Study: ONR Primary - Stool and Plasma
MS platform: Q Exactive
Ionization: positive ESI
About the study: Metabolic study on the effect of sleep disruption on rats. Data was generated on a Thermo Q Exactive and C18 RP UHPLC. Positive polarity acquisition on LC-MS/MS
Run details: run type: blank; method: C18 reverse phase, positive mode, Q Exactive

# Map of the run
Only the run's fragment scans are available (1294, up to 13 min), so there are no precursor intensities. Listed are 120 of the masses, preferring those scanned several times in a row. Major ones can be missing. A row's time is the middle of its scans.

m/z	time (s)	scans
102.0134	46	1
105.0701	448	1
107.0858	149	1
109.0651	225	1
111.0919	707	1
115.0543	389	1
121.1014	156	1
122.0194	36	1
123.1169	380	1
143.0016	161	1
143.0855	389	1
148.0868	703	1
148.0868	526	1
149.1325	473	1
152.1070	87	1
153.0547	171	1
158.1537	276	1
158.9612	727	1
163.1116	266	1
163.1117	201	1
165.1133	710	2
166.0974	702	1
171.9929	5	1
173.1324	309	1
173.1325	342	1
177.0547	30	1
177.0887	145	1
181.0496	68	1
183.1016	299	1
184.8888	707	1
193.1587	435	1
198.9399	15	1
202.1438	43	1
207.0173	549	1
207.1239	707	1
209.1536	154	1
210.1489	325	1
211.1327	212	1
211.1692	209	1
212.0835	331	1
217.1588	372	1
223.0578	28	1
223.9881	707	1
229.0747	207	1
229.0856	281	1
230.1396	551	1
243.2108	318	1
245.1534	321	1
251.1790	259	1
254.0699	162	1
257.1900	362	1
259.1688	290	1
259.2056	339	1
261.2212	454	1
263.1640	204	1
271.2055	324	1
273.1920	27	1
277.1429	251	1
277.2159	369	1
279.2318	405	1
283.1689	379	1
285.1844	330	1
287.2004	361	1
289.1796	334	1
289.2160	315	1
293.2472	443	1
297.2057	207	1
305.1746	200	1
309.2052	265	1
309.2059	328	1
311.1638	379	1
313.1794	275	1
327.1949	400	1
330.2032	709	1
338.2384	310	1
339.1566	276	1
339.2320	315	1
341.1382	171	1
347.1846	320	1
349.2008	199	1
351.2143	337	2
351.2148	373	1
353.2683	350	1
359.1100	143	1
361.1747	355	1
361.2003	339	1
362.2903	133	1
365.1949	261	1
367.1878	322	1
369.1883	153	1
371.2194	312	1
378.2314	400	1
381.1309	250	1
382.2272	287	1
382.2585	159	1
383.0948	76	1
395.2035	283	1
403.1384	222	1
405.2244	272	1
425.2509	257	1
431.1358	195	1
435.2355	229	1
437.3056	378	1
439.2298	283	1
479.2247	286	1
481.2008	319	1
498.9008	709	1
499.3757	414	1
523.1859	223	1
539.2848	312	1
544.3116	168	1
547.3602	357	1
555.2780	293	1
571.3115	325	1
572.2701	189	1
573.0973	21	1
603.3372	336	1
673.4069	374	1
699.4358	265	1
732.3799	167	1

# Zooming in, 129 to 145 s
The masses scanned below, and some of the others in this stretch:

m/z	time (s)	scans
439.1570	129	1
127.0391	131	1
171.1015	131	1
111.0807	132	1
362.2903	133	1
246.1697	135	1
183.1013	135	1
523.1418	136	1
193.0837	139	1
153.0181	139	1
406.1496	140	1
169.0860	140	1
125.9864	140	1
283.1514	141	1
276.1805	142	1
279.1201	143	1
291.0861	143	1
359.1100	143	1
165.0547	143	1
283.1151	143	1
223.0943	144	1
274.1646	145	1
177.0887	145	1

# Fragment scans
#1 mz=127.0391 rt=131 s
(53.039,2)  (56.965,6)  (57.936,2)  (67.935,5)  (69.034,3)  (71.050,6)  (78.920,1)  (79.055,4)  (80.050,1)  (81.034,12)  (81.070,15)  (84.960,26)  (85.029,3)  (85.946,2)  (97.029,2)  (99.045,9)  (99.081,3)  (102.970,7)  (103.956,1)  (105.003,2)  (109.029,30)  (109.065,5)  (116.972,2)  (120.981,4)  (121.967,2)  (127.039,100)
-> Composition C6H7O3+; not identified further.

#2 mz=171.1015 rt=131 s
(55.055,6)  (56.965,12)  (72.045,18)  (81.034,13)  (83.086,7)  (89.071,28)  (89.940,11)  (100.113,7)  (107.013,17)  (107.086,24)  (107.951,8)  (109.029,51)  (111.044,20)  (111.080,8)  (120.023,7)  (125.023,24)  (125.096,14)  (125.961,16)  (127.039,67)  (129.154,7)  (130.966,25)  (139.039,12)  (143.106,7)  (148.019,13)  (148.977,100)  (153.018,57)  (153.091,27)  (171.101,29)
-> Tentative composition C9H15O3+. Much of the strong signal is not assigned to this ion.

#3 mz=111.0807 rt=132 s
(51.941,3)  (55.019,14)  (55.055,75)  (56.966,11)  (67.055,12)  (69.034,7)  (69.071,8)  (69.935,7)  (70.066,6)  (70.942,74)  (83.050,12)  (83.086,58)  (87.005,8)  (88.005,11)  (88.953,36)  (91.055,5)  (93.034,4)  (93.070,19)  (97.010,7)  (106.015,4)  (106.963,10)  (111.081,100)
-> Composition C7H11O+; not identified further. Confidence 1.00.
Peak formulas, by exact mass: 55.019: C3H3O+ (C4H8 lost); 55.055: C4H7+ (C3H4O lost); 67.055: C5H7+ (C2H4O lost); 69.034: C4H5O+ (C3H6 lost); 69.071: C5H9+ (C2H2O lost); 83.050: C5H7O+ (C2H4 lost); 83.086: C6H11+ (CO lost); 93.070: C7H9+ (H2O lost); 111.081: C7H11O+ precursor

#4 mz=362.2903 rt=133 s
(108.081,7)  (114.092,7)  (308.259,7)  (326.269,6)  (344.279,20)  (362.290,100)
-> Likely formula C19H39NO5 ([M+H]+, ion C19H40NO5+). Confidence 0.96.
Peak formulas, by exact mass: 108.081: C7H10N+; 114.092: C6H12NO+; 308.259: C19H34NO2+ (3 H2O lost); 326.269: C19H36NO3+ (2 H2O lost); 362.290: C19H40NO5+ precursor

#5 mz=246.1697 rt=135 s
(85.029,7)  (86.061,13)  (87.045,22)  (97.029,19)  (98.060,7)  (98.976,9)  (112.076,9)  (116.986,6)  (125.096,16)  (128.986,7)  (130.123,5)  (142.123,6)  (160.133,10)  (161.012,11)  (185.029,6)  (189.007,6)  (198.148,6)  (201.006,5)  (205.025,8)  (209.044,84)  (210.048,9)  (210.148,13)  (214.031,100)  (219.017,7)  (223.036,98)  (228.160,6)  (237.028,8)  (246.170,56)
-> Tentative composition C12H24NO4+. Much of the strong signal is not assigned to this ion.

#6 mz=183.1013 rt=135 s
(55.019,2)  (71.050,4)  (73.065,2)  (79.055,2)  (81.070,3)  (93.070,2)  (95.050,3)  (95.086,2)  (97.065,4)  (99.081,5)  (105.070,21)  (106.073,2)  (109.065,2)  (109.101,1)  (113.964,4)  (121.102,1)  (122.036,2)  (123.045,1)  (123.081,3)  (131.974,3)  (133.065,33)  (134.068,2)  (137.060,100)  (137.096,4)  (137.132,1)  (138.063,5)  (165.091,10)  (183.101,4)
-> Tentatively Dihydroconiferyl alcohol, COc1cc(CCCO)ccc1O (C10H14O3, [M+H]+). Confidence 0.69. Likely class: Phenols.
Peak formulas, by exact mass: 99.081: C6H11O+ (C4H4O2 lost); 105.070: C8H9+ (C2H6O3 lost); 133.065: C9H9O+; 137.060: C8H9O2+ (C2H6O lost); 165.091: C10H13O2+ (H2O lost); 183.101: C10H15O3+ precursor
Ranked candidates for C10H14O3 [M+H]+: Dihydroconiferyl alcohol, COc1cc(CCCO)ccc1O, p=69%; 5-(3-Hydroxypropyl)-2-methoxyphenol, COc1ccc(CCCO)cc1O, p=6%; something else, p=25%

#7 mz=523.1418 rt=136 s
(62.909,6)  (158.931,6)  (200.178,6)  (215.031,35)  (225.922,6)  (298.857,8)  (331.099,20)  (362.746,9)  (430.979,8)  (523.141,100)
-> [M+Na]+ of C22H28O13; a weak lead is COc1cc2ccc(=O)oc2cc1OC1OC(COC2OC(C)C(O)C(O)C2O)C(O)C(O)C1O or something close to it.

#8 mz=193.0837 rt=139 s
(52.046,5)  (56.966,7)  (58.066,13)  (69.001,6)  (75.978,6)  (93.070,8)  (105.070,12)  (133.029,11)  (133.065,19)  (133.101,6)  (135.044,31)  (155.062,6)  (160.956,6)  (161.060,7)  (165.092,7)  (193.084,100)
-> Tentative composition C9H14NaO3+. This ion alone may not settle the call.

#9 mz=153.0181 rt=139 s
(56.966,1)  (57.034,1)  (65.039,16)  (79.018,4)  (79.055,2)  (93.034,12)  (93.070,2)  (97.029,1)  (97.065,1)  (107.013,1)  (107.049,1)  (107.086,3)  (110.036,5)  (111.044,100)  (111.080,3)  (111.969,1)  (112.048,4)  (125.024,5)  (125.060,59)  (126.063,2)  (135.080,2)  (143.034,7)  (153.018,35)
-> Tentative composition C7H5O4+. May be an in-source fragment. Much of the strong signal is not assigned to this ion.

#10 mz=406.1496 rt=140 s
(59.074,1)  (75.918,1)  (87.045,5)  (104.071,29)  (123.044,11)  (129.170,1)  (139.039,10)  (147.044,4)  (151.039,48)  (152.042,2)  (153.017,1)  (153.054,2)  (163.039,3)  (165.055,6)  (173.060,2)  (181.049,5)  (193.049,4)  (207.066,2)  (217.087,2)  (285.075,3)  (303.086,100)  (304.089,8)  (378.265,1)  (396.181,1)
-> Likely formula C20H23NO8 ([M+H]+, ion C20H24NO8+). Confidence 0.95. Likely class: Flavonoids.
Peak formulas, by exact mass: 87.045: C4H7O2+; 104.071: C4H10NO2+; 123.044: C7H7O2+; 139.039: C7H7O3+; 147.044: C9H7O2+; 151.039: C8H7O3+; 165.055: C9H9O3+; 181.049: C9H9O4+; 303.086: C16H15O6+ (C4H9NO2 lost)
Ranked candidates for C20H23NO8 [M+H]+: O=C(O)CCCNCc1c(O)cc(O)c2c1OC(c1ccc(O)c(O)c1)C(O)C2 (in silico), p=20%; something else, p=80%

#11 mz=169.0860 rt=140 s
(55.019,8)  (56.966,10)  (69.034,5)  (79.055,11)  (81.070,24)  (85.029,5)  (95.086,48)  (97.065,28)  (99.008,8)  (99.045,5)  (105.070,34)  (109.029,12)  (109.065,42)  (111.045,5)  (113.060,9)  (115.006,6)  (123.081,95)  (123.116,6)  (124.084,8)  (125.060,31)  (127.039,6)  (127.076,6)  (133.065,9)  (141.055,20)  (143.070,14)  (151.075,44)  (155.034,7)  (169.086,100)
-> Composition C9H13O3+; not identified further. Confidence 1.00.
Peak formulas, by exact mass: 55.019: C3H3O+ (C6H10O2 lost); 69.034: C4H5O+ (C5H8O2 lost); 79.055: C6H7+ (C3H6O3 lost); 81.070: C6H9+ (C3H4O3 lost); 85.029: C4H5O2+ (C5H8O lost); 95.086: C7H11+ (C2H2O3 lost); 97.065: C6H9O+ (C3H4O2 lost); 99.008: C4H3O3+ (C5H10 lost); 99.045: C5H7O2+ (C4H6O lost); 105.070: C8H9+ (CH2O2 + H2O lost); 109.029: C6H5O2+ (C3H8O lost); 109.065: C7H9O+ (C2H4O2 lost); 111.045: C6H7O2+ (C3H6O lost); 113.060: C6H9O2+ (C3H4O lost); 123.081: C8H11O+ (CH2O2 lost); 125.060: C7H9O2+ (C2H4O lost); 127.039: C6H7O3+ (C3H6 lost); 127.076: C7H11O2+ (C2H2O lost); 133.065: C9H9O+ (2 H2O lost); 141.055: C7H9O3+ (C2H4 lost); 143.070: C7H11O3+ (C2H2 lost); 151.075: C9H11O2+ (H2O lost); 169.086: C9H13O3+ precursor

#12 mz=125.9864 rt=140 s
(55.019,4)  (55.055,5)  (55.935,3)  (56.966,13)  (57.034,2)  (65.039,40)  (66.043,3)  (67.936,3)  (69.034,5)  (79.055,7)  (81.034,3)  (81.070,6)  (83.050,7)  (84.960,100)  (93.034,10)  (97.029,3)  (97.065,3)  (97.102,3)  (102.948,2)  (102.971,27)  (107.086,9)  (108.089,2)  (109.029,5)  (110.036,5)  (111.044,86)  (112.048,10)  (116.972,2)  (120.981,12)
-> Unassigned.

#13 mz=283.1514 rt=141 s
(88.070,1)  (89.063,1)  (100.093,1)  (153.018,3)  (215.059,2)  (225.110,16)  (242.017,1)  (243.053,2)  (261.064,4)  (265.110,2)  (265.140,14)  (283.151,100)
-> Tentative composition C13H24NaO5+.

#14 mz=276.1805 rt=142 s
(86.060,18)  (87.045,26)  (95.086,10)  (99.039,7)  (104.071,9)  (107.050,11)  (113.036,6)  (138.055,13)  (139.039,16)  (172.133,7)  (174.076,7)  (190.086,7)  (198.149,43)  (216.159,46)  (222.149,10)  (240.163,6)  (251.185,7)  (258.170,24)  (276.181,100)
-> Likely formula C13H25NO5 ([M+H]+, ion C13H26NO5+). Confidence 0.95. Likely class: Carboxylic acids and derivatives.
Peak formulas, by exact mass: 86.060: C4H8NO+ (C9H18O4 lost); 87.045: C4H7O2+ (C9H19NO3 lost); 95.086: C7H11+ (C6H15NO5 lost); 104.071: C4H10NO2+ (C9H16O3 lost); 107.050: C7H7O+; 138.055: C7H8NO2+; 139.039: C7H7O3+; 172.133: C9H18NO2+ (C4H8O3 lost); 174.076: C7H12NO4+ (C6H14O lost); 198.149: C11H20NO2+ (C2H6O3 lost); 216.159: C11H22NO3+ (C2H4O2 lost); 222.149: C13H20NO2+ (3 H2O lost); 258.170: C13H24NO4+ (H2O lost); 276.181: C13H26NO5+ precursor
Ranked candidates for C13H25NO5 [M+H]+: CCCCCC(O)C(CC(=O)O)NCCCC(=O)O (in silico), p=11%; something else, p=89%

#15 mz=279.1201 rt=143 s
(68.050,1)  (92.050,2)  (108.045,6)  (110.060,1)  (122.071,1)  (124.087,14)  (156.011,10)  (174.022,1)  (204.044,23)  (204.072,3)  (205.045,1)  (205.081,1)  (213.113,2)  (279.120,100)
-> Composition C13H20NaO5+; not identified further. This ion alone may not settle the call.

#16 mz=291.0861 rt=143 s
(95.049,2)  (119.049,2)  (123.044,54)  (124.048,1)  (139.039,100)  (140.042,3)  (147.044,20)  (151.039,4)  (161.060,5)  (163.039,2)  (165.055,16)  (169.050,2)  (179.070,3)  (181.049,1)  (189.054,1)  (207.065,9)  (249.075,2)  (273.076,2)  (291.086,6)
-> C15H14O6, seen as [M+H]+. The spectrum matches epicatechin, Oc1cc(O)c2c(c1)OC(c1ccc(O)c(O)c1)C(O)C2 (MSI level 2). Could also be 3`,4,4`,5,7-Pentahydroxyflavan (Oc1cc(O)c2c(c1)OC(c1ccc(O)c(O)c1)CC2O). Class: Phenylpropanoids and polyketides > Flavonoids.
Peak formulas, by exact mass: 95.049: C6H7O+ (C9H8O5 lost); 119.049: C8H7O+ (C7H8O5 lost); 123.044: C7H7O2+ (C8H8O4 lost); 139.039: C7H7O3+ (C8H8O3 lost); 147.044: C9H7O2+ (C6H8O4 lost); 151.039: C8H7O3+ (C7H8O3 lost); 161.060: C10H9O2+ (C5H6O4 lost); 163.039: C9H7O3+ (C6H8O3 lost); 165.055: C9H9O3+ (C6H6O3 lost); 169.050: C8H9O4+ (C7H6O2 lost); 179.070: C10H11O3+ (C5H4O3 lost); 181.049: C9H9O4+ (C6H6O2 lost); 207.065: C11H11O4+ (C4H4O2 lost); 249.075: C13H13O5+ (C2H2O lost); 291.086: C15H15O6+ precursor

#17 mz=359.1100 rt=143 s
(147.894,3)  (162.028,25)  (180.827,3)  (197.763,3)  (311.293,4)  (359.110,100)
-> Tentative composition C17H20NaO7+. Confidence 0.59.
Peak formulas, by exact mass: 162.028: C7H7NaO3+•; 359.110: C17H20NaO7+ precursor

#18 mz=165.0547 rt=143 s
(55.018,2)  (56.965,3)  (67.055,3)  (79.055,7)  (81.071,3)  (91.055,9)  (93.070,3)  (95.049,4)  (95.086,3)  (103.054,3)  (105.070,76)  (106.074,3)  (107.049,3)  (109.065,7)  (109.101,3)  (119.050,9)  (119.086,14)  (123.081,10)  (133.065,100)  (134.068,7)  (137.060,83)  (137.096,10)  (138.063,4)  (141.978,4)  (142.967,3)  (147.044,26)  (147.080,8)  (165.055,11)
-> Composition C9H9O3+; not identified further. Confidence 1.00.
Peak formulas, by exact mass: 79.055: C6H7+ (C3H2O3 lost); 91.055: C7H7+ (C2H2O3 lost); 95.049: C6H7O+ (C3H2O2 lost); 109.065: C7H9O+ (C2O2 lost); 119.050: C8H7O+ (CH2O2 lost); 137.060: C8H9O2+ (CO lost); 147.044: C9H7O2+ (H2O lost); 165.055: C9H9O3+ precursor

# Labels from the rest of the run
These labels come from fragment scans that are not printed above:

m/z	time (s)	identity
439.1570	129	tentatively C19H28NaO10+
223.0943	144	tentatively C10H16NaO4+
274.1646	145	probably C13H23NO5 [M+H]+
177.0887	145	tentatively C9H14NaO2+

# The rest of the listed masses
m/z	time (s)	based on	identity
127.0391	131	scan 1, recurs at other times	probably C6H7O3+ (perhaps background, or a peak's tail)
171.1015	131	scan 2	tentatively C9H15O3+ (the spectrum may be mixed)
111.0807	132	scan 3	C7H11O+
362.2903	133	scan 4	probably C19H39NO5 [M+H]+
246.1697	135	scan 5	tentatively C12H24NO4+ (the spectrum may be mixed)
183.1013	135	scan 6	tentatively Dihydroconiferyl alcohol, C10H14O3 [M+H]+
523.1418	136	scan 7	tentatively COc1cc2ccc(=O)oc2cc1OC1OC(COC2OC(C)C(O)C(O)C2O)C(O)C(O)C1O or an isomer, C22H28O13 [M+Na]+
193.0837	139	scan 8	tentatively C9H14NaO3+
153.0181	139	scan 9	tentatively C7H5O4+ (the spectrum may be mixed)
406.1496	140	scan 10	probably C20H23NO8 [M+H]+
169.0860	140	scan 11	C9H13O3+
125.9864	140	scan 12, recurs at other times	no label (perhaps background, or a peak's tail)
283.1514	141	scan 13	tentatively C13H24NaO5+
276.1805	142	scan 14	probably C13H25NO5 [M+H]+
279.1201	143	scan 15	probably C13H20NaO5+
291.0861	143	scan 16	putatively epicatechin or an isomer, C15H14O6 [M+H]+
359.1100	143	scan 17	tentatively C17H20NaO7+
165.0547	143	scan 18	C9H9O3+
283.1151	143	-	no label